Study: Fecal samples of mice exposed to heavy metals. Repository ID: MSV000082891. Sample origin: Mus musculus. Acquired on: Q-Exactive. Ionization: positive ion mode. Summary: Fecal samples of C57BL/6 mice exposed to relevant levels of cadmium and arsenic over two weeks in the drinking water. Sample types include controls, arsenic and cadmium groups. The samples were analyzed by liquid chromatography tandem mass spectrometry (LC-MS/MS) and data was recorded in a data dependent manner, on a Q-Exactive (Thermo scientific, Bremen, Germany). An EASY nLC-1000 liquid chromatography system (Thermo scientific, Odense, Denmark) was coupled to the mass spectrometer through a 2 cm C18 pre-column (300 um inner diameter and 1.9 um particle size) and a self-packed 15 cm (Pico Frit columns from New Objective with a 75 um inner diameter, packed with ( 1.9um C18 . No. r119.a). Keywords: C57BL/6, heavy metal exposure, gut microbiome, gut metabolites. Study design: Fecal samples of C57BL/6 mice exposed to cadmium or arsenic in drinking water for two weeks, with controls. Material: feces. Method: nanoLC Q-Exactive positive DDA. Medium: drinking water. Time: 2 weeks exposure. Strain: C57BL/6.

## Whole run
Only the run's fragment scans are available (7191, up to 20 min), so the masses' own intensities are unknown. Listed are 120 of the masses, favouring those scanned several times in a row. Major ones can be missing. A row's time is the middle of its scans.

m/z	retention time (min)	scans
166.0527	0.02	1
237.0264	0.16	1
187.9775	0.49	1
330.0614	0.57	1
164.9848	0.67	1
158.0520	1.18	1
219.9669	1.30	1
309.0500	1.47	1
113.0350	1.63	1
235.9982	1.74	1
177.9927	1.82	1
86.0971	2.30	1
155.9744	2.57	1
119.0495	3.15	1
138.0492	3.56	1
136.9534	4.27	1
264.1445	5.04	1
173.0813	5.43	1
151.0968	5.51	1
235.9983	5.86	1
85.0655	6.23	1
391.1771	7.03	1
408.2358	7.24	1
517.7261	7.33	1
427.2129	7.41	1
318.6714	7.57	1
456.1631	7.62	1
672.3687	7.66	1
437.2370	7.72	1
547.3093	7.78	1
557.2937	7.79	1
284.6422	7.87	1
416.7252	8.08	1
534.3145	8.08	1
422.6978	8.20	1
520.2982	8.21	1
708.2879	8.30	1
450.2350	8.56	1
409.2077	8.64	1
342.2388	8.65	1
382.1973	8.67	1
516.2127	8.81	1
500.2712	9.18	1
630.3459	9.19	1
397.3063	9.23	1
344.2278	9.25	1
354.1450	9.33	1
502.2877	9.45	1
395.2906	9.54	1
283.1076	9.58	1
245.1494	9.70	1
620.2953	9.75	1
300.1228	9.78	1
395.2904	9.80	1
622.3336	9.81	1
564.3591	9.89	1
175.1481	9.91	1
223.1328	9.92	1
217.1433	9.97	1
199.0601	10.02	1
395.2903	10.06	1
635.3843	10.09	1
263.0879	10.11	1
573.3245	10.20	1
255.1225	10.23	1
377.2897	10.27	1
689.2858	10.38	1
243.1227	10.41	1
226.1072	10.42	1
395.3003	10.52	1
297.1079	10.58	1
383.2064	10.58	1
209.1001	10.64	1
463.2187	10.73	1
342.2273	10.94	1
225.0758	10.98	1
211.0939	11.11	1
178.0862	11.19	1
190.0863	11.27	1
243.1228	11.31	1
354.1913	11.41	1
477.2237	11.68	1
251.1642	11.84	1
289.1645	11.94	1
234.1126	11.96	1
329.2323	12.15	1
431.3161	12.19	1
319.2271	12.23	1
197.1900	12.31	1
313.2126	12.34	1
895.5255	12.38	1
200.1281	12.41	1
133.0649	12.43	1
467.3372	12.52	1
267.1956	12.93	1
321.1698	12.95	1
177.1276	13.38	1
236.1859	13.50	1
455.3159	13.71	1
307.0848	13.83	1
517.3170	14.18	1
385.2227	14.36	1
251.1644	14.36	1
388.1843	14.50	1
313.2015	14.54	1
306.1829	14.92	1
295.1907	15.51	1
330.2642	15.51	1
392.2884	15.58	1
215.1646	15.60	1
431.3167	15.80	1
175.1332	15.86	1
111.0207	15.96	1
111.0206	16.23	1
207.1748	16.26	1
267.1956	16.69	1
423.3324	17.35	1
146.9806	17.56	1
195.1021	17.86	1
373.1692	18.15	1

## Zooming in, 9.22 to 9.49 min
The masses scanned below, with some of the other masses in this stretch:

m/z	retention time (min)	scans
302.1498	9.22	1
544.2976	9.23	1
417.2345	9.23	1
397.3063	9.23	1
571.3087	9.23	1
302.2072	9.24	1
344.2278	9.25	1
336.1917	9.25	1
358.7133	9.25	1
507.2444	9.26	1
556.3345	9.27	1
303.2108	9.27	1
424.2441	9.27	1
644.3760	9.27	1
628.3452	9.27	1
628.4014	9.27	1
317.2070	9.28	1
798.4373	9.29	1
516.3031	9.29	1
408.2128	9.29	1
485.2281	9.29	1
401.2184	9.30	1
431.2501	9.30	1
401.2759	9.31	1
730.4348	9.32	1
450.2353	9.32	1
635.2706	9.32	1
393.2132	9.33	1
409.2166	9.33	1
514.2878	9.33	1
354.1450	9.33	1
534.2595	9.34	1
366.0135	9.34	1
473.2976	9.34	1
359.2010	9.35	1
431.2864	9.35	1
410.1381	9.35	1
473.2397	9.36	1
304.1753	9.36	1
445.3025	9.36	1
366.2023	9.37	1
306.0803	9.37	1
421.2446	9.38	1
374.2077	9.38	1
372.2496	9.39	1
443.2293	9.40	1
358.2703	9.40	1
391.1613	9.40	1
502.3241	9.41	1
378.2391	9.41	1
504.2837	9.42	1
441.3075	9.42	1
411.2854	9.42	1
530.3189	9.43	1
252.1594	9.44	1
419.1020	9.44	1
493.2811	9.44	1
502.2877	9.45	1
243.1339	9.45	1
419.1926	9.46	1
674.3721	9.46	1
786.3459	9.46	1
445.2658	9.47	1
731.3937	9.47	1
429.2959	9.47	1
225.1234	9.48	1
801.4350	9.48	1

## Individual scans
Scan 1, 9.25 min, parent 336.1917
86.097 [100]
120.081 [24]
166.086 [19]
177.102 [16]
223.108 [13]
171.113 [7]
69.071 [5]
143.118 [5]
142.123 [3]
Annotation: [M+H]+ of C17H25N3O4; a weak lead is Ile-Gly-Phe, CCC(C)C(N)C(=O)NCC(=O)NC(Cc1ccccc1)C(=O)O or something close to it. Confidence 0.61.
Fragment ions: 69.071 = C5H9+ | 86.097 = C5H12N+ | 120.081 = C8H10N+ | 143.118 = C7H15N2O+ | 166.086 = C9H12NO2+ | 171.113 = C8H15N2O2+ | 177.102 = C10H13N2O+ | 223.108 = C11H15N2O3+

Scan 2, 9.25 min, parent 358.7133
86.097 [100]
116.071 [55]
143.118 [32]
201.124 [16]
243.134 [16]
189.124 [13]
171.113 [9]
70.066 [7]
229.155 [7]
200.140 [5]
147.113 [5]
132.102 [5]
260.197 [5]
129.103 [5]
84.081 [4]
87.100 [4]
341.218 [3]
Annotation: Low-mass fragments fit 147.113 C6H15N2O2+, 116.071 C5H10NO2+, 86.097 C5H12N+, 70.066 C4H8N+. Possible markers: 86.097 (leucine or isoleucine immonium). No formula scored well. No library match.

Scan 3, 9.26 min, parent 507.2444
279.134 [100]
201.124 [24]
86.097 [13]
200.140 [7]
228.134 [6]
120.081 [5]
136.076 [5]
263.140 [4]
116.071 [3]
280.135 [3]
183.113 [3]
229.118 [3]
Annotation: Tentative composition C24H35N4O8+. This scan alone may not settle the call. Confidence 0.69.
Fragment ions: 86.097 = C5H12N+ | 120.081 = C8H10N+ | 136.076 = C8H10NO+ | 200.140 = C9H18N3O2+ | 201.124 = C9H17N2O3+ | 228.134 = C10H18N3O3+ | 263.140 = C14H19N2O3+ | 279.134 = C14H19N2O4+

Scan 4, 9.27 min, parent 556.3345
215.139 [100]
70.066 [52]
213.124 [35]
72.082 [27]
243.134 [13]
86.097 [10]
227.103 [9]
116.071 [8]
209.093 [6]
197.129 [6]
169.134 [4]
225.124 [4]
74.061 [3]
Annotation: Tentative composition C26H46N5O8+. Confidence 0.85.
Fragment ions: 70.066 = C4H8N+ | 72.082 = C4H10N+ | 86.097 = C5H12N+ | 116.071 = C5H10NO2+ | 169.134 = C9H17N2O+ | 197.129 = C10H17N2O2+ | 209.093 = C10H13N2O3+ | 213.124 = C10H17N2O3+ | 215.139 = C10H19N2O3+ | 227.103 = C10H15N2O4+ | 243.134 = C11H19N2O4+

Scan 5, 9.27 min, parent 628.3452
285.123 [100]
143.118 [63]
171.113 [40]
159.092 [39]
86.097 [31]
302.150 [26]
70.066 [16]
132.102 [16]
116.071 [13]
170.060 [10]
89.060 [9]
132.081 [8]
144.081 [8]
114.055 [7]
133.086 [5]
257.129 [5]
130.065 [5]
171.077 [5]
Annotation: Low-mass fragments fit 159.092 C10H11N2+, 144.081 C10H10N+, 132.081 C9H10N+, 130.065 C9H8N+, 116.071 C5H10NO2+, 114.055 C5H8NO2+, 89.060 C4H9O2+, 86.097 C5H12N+, 70.066 C4H8N+. Possible markers: 159.092 (tryptophan immonium), 86.097 (leucine or isoleucine immonium), 70.066 (proline immonium). No formula scored well. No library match.

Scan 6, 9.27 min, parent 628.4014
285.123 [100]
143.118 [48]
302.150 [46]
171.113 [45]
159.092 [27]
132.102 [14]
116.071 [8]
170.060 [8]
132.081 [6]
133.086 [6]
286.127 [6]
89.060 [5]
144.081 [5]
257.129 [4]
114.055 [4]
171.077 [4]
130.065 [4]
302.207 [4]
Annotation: Low-mass fragments fit 159.092 C10H11N2+, 144.081 C10H10N+, 132.081 C9H10N+, 116.071 C5H10NO2+, 89.060 C4H9O2+. Possible markers: 159.092 (tryptophan immonium). No formula scored well. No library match.

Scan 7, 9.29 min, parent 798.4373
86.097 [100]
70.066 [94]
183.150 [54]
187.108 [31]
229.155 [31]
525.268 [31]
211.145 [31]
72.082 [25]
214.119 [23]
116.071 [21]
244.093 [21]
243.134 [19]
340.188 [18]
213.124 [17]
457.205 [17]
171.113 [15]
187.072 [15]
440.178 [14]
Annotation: Low-mass fragments fit 116.071 C5H10NO2+, 86.097 C5H12N+, 72.082 C4H10N+, 70.066 C4H8N+. Possible markers: 86.097 (leucine or isoleucine immonium), 70.066 (proline immonium). No formula scored well. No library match.

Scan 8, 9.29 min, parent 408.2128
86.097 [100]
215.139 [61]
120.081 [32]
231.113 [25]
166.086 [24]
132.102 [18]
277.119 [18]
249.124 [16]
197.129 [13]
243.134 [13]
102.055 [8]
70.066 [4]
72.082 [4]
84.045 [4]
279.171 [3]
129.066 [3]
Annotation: [M+H]+ of C20H29N3O6; a weak lead is Ile-Glu-Phe, CCC(C)C(N)C(=O)NC(CCC(=O)O)C(=O)NC(Cc1ccccc1)C(=O)O or something close to it. Confidence 0.52.
Fragment ions: 70.066 = C4H8N+ | 86.097 = C5H12N+ | 102.055 = C4H8NO2+ | 120.081 = C8H10N+ | 132.102 = C6H14NO2+ | 166.086 = C9H12NO2+ | 197.129 = C10H17N2O2+ | 215.139 = C10H19N2O3+ | 231.113 = C13H15N2O2+ | 243.134 = C11H19N2O4+ | 249.124 = C13H17N2O3+ | 277.119 = C14H17N2O4+
Ranked candidates for C20H29N3O6 [M+H]+: Ile-Glu-Phe, CCC(C)C(N)C(=O)NC(CCC(=O)O)C(=O)NC(Cc1ccccc1)C(=O)O, p=0.28 | Leu-Glu-Phe, CC(C)CC(N)C(=O)NC(CCC(=O)O)C(=O)NC(Cc1ccccc1)C(=O)O, p=0.09 | Glu-Ile-Phe, CCC(C)C(NC(=O)C(N)CCC(=O)O)C(=O)NC(Cc1ccccc1)C(=O)O, p=0.04 | none of these, p=0.59

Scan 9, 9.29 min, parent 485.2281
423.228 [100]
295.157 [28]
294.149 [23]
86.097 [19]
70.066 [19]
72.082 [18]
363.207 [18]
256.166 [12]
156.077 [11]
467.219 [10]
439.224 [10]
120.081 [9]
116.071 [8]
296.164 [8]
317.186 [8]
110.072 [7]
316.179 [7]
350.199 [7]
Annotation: Tentative composition C26H33N2O7+. Confidence 0.50.
Fragment ions: 70.066 = C4H8N+ | 72.082 = C4H10N+ | 86.097 = C5H12N+ | 116.071 = C5H10NO2+ | 120.081 = C8H10N+ | 294.149 = C19H20NO2+ | 295.157 = C19H21NO2+• | 296.164 = C19H22NO2+ | 317.186 = C18H25N2O3+ | 350.199 = C19H28NO5+ | 363.207 = C23H27N2O2+ | 423.228 = C25H31N2O4+ (CH2O3 lost) | 439.224 = C25H31N2O5+ (CH2O2 lost) | 467.219 = C26H31N2O6+ (H2O lost)

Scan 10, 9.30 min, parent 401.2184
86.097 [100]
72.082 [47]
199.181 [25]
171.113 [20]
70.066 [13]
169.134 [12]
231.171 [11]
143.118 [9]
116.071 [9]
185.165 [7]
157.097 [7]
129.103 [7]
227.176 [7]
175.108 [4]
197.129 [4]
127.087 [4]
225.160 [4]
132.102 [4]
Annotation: [M+H]+ of C21H28N4O4; a weak lead is CC(C)C(NC(=O)C1CCCN1)C(=O)NC(Cc1c[nH]c2ccccc12)C(=O)O or something close to it. Confidence 0.51.
Fragment ions: 70.066 = C4H8N+ | 72.082 = C4H10N+ | 86.097 = C5H12N+ | 116.071 = C5H10NO2+ | 129.103 = C6H13N2O+ | 143.118 = C7H15N2O+ | 157.097 = C7H13N2O2+ | 169.134 = C9H17N2O+ | 171.113 = C8H15N2O2+ | 175.108 = C7H15N2O3+ | 185.165 = C10H21N2O+ | 199.181 = C11H23N2O+ | 227.176 = C12H23N2O2+ | 231.171 = C11H23N2O3+

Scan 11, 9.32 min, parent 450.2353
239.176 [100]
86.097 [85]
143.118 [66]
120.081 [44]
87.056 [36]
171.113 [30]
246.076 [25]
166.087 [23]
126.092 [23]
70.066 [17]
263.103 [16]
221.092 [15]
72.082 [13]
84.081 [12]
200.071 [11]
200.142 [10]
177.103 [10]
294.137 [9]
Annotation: C21H32N5O6+; most likely C21H31N5O6 as [M+H]+. No structure assigned. Confidence 0.85.
Fragment ions: 70.066 = C4H8N+ | 72.082 = C4H10N+ | 84.081 = C5H10N+ | 86.097 = C5H12N+ | 87.056 = C3H7N2O+ | 120.081 = C8H10N+ | 126.092 = C7H12NO+ | 143.118 = C7H15N2O+ | 166.087 = C9H12NO2+ | 171.113 = C8H15N2O2+ | 177.103 = C10H13N2O+ | 200.071 = C12H10NO2+ | 221.092 = C11H13N2O3+ | 239.176 = C13H23N2O2+ | 246.076 = C13H12NO4+ | 263.103 = C13H15N2O4+

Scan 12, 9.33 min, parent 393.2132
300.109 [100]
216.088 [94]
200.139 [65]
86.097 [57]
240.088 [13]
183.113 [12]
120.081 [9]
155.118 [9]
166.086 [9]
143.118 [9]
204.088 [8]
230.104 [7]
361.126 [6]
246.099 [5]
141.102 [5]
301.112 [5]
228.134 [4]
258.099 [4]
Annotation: Ion formula C19H29N4O5+; adduct and structure open. Confidence 0.95.
Fragment ions: 86.097 = C5H12N+ | 120.081 = C8H10N+ | 141.102 = C7H13N2O+ | 143.118 = C7H15N2O+ | 155.118 = C8H15N2O+ | 166.086 = C9H12NO2+ | 183.113 = C9H15N2O2+ | 200.139 = C9H18N3O2+ | 204.088 = C8H14NO5+ | 216.088 = C9H14NO5+ | 228.134 = C10H18N3O3+ | 230.104 = C10H16NO5+ | 240.088 = C11H14NO5+

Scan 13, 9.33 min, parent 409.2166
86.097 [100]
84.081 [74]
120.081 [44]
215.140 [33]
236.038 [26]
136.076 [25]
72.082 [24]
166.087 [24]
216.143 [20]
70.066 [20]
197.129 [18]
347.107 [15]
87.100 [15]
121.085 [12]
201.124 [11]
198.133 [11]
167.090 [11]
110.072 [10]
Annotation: C20H30N3O6+; most likely C20H29N3O6 as [M+H]+. No structure assigned. What was isolated is the M+1 isotope of that ion. Confidence 0.71.

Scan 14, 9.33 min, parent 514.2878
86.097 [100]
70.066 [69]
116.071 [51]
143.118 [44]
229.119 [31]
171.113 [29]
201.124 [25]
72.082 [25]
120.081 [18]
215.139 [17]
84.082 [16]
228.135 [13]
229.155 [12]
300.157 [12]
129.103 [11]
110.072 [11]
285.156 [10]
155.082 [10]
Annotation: C23H40N5O8+; most likely C23H39N5O8 as [M+H]+. No structure assigned. This scan alone may not settle the call. Confidence 0.90.
Fragment ions: 70.066 = C4H8N+ | 72.082 = C4H10N+ | 84.082 = C5H10N+ | 86.097 = C5H12N+ | 110.072 = C5H8N3+ | 116.071 = C5H10NO2+ | 120.081 = C8H10N+ | 129.103 = C6H13N2O+ | 143.118 = C7H15N2O+ | 155.082 = C7H11N2O2+ | 171.113 = C8H15N2O2+ | 201.124 = C9H17N2O3+ | 215.139 = C10H19N2O3+ | 228.135 = C10H18N3O3+ | 229.119 = C10H17N2O4+ | 229.155 = C11H21N2O3+ | 300.157 = C13H22N3O5+

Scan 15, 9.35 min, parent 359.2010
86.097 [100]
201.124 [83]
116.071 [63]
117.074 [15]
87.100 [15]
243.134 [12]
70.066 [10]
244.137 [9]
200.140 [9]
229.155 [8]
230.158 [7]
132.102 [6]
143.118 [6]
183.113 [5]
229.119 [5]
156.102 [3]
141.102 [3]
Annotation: C16H28N3O6+; most likely C16H27N3O6 as [M+H]+. No structure assigned. What was isolated is the M+1 isotope of that ion. Confidence 0.79.

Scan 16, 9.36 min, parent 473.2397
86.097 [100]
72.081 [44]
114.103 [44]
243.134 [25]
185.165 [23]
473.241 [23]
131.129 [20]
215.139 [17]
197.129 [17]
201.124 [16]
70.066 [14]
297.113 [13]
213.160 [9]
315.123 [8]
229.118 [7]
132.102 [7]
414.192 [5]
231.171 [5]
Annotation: C24H33N4O6+; most likely C24H32N4O6 as [M+H]+. No structure assigned. This scan alone may not settle the call. Confidence 0.87.
Fragment ions: 70.066 = C4H8N+ | 72.081 = C4H10N+ | 86.097 = C5H12N+ | 114.103 = C5H12N3+ | 131.129 = C5H15N4+ | 132.102 = C6H14NO2+ | 185.165 = C10H21N2O+ | 197.129 = C10H17N2O2+ | 201.124 = C9H17N2O3+ | 213.160 = C11H21N2O2+ | 215.139 = C10H19N2O3+ | 231.171 = C11H23N2O3+ | 243.134 = C11H19N2O4+ | 297.113 = C18H17O4+ | 315.123 = C18H19O5+ | 414.192 = C23H28NO6+ (CH5N3 lost) | 473.241 = precursor

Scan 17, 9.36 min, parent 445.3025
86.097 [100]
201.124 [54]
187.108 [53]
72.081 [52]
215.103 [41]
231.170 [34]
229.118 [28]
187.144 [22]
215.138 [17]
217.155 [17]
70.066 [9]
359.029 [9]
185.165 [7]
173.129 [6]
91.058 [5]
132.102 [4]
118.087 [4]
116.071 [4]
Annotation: C21H41N4O6+; most likely C21H40N4O6 as [M+H]+. No structure assigned. This scan alone may not settle the call. Confidence 0.93.
Fragment ions: 70.066 = C4H8N+ | 72.081 = C4H10N+ | 86.097 = C5H12N+ | 173.129 = C8H17N2O2+ | 185.165 = C10H21N2O+ | 187.108 = C8H15N2O3+ | 187.144 = C9H19N2O2+ | 201.124 = C9H17N2O3+ | 215.103 = C9H15N2O4+ | 217.155 = C10H21N2O3+ | 229.118 = C10H17N2O4+ | 231.170 = C11H23N2O3+

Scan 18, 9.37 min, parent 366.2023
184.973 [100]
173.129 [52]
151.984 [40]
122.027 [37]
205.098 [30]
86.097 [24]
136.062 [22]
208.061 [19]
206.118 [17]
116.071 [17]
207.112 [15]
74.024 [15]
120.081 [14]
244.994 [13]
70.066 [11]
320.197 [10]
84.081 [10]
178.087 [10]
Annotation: Ion formula C18H28N3O5+; adduct and structure open.

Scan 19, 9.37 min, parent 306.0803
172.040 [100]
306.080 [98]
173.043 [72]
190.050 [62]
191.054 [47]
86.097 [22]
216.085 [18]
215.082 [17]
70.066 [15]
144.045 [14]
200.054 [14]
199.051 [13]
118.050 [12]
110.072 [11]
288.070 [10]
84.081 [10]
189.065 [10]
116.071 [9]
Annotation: C14H13N2O6+; most likely C14H12N2O6 as [M+H]+. No structure assigned. What was isolated is the M+1 isotope of that ion. Confidence 0.88.

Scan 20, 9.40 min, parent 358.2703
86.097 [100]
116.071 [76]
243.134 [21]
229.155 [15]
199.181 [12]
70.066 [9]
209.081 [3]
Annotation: Tentative composition C18H36N3O4+. Confidence 0.79.
Fragment ions: 70.066 = C4H8N+ | 86.097 = C5H12N+ | 116.071 = C5H10NO2+ | 199.181 = C11H23N2O+ | 229.155 = C11H21N2O3+ | 243.134 = C11H19N2O4+

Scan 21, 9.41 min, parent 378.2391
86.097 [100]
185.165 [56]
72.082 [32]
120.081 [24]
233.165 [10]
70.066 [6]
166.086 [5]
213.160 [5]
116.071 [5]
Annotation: C20H32N3O4+; most likely C20H31N3O4 as [M+H]+. No structure assigned. Confidence 0.99.
Fragment ions: 70.066 = C4H8N+ | 72.082 = C4H10N+ | 86.097 = C5H12N+ | 116.071 = C5H10NO2+ | 120.081 = C8H10N+ | 166.086 = C9H12NO2+ | 185.165 = C10H21N2O+ | 213.160 = C11H21N2O2+ | 233.165 = C14H21N2O+
Ranked candidates for C20H31N3O4 [M+H]+: Val-Leu-Phe, CC(C)CC(NC(=O)C(N)C(C)C)C(=O)NC(Cc1ccccc1)C(=O)O, p=0.19 | Val-Ile-Phe, CCC(C)C(NC(=O)C(N)C(C)C)C(=O)NC(Cc1ccccc1)C(=O)O, p=0.08 | none of these, p=0.73

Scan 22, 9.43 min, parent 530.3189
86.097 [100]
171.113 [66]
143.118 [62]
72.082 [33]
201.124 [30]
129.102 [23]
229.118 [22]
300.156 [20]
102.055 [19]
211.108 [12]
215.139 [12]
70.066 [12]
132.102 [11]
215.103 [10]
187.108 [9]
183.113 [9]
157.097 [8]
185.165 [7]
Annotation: C24H44N5O8+; most likely C24H43N5O8 as [M+H]+. No structure assigned. Confidence 0.80.
Fragment ions: 70.066 = C4H8N+ | 72.082 = C4H10N+ | 86.097 = C5H12N+ | 102.055 = C4H8NO2+ | 129.102 = C6H13N2O+ | 132.102 = C6H14NO2+ | 143.118 = C7H15N2O+ | 157.097 = C7H13N2O2+ | 171.113 = C8H15N2O2+ | 183.113 = C9H15N2O2+ | 185.165 = C10H21N2O+ | 187.108 = C8H15N2O3+ | 201.124 = C9H17N2O3+ | 211.108 = C10H15N2O3+ | 215.103 = C9H15N2O4+ | 229.118 = C10H17N2O4+ | 300.156 = C13H22N3O5+

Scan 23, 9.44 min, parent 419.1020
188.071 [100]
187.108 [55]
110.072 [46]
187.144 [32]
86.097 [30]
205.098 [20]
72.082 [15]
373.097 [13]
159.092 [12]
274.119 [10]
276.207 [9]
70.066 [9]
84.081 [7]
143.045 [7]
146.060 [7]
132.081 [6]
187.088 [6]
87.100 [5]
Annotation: Neutral losses: CH2O2 to 373.097. Low-mass fragments fit 159.092 C10H11N2+, 143.045 C5H7N2O3+, 132.081 C9H10N+, 110.072 C5H8N3+, 86.097 C5H12N+, 84.081 C5H10N+, 72.082 C4H10N+, 70.066 C4H8N+. Possible markers: 110.072 (histidine immonium), 86.097 (leucine or isoleucine immonium). Formula candidates: C18H19N4O6S+, score 0.31. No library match.

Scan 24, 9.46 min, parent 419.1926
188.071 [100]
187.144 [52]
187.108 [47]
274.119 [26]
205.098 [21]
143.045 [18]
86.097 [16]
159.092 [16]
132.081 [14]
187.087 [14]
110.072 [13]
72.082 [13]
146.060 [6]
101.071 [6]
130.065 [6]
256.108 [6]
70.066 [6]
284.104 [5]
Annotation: [M+H]+ of C20H26N4O6; a weak lead is CC(C)C(N)C(=O)NC(Cc1c[nH]c2ccccc12)C(=O)NC(CC(=O)O)C(=O)O or something close to it. Confidence 0.52.
Fragment ions: 70.066 = C4H8N+ | 72.082 = C4H10N+ | 86.097 = C5H12N+ | 101.071 = C4H9N2O+ | 110.072 = C5H8N3+ | 130.065 = C9H8N+ | 132.081 = C9H10N+ | 143.045 = C5H7N2O3+ | 146.060 = C9H8NO+ | 159.092 = C10H11N2+ | 187.087 = C11H11N2O+ | 187.108 = C8H15N2O3+ | 187.144 = C9H19N2O2+ | 188.071 = C11H10NO2+ | 205.098 = C11H13N2O2+ | 256.108 = C14H14N3O2+ | 274.119 = C14H16N3O3+ | 284.104 = C15H14N3O3+

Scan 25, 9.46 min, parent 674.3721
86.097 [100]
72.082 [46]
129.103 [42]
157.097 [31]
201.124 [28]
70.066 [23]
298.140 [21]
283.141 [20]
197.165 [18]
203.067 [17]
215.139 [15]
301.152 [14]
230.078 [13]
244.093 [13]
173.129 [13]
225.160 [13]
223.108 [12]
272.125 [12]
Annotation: Low-mass fragments fit 86.097 C5H12N+, 72.082 C4H10N+, 70.066 C4H8N+. Possible markers: 86.097 (leucine or isoleucine immonium), 70.066 (proline immonium). No formula scored well. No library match.

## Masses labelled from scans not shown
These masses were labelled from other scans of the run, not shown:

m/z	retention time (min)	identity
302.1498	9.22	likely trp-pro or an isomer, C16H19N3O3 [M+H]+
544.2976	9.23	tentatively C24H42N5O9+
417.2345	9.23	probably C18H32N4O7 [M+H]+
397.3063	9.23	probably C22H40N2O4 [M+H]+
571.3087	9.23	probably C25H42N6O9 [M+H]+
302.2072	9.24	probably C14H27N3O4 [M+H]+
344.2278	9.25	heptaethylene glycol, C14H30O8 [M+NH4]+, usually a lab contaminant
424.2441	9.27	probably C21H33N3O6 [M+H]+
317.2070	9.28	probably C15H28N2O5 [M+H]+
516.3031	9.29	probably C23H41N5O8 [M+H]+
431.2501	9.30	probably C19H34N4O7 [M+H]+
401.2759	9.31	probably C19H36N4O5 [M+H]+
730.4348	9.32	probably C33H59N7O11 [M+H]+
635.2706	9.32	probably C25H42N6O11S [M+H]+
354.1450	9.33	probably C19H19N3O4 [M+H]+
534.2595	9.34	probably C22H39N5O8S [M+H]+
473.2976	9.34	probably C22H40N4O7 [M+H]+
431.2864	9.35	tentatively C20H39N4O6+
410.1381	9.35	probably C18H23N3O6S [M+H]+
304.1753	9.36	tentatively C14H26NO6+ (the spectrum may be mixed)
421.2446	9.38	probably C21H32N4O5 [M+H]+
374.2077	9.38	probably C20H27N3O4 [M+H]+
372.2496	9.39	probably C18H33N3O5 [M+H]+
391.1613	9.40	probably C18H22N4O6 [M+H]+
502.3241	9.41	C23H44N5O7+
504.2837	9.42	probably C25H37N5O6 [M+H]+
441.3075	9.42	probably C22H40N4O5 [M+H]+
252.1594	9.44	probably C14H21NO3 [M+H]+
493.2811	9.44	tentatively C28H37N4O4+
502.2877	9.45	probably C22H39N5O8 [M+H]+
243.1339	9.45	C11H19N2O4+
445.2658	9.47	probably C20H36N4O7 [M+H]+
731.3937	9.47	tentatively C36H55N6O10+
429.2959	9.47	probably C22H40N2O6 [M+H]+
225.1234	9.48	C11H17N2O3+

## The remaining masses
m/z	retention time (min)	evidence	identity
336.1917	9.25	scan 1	tentatively Ile-Gly-Phe or an isomer, C17H25N3O4 [M+H]+
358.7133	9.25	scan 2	unlabelled
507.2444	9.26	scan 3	tentatively C24H35N4O8+
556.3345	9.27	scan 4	tentatively C26H46N5O8+
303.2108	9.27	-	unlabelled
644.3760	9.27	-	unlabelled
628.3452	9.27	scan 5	unlabelled
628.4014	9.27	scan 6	unlabelled
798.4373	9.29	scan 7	unlabelled
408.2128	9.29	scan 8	tentatively Ile-Glu-Phe or an isomer, C20H29N3O6 [M+H]+
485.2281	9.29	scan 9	tentatively C26H33N2O7+
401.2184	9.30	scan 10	tentatively CC(C)C(NC(=O)C1CCCN1)C(=O)NC(Cc1c[nH]c2ccccc12)C(=O)O or an isomer, C21H28N4O4 [M+H]+
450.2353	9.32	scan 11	probably C21H31N5O6 [M+H]+
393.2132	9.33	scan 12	C19H29N4O5+
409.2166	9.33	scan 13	perhaps an isotope peak of C20H30N3O6+
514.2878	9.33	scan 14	probably C23H39N5O8 [M+H]+
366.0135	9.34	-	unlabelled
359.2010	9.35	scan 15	perhaps an isotope peak of C16H28N3O6+
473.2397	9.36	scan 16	probably C24H32N4O6 [M+H]+
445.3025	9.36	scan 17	probably C21H40N4O6 [M+H]+
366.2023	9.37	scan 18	probably C18H28N3O5+
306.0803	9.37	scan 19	perhaps an isotope peak of C14H13N2O6+
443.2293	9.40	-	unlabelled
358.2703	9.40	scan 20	tentatively C18H36N3O4+
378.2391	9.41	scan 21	probably C20H31N3O4 [M+H]+
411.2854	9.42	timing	probably [M+H-H2O]+ of the molecule that gives 429.2959 (C22H40N2O6)
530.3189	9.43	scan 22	probably C24H43N5O8 [M+H]+
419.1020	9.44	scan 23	unlabelled
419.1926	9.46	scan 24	tentatively CC(C)C(N)C(=O)NC(Cc1c[nH]c2ccccc12)C(=O)NC(CC(=O)O)C(=O)O or an isomer, C20H26N4O6 [M+H]+
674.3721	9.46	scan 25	unlabelled
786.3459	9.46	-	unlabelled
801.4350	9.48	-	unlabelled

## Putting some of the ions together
- At 9.47 min, 2 masses probably come from one molecule, C22H40N2O6: 429.2959 [M+H]+ and 411.2854 [M+H-H2O]+.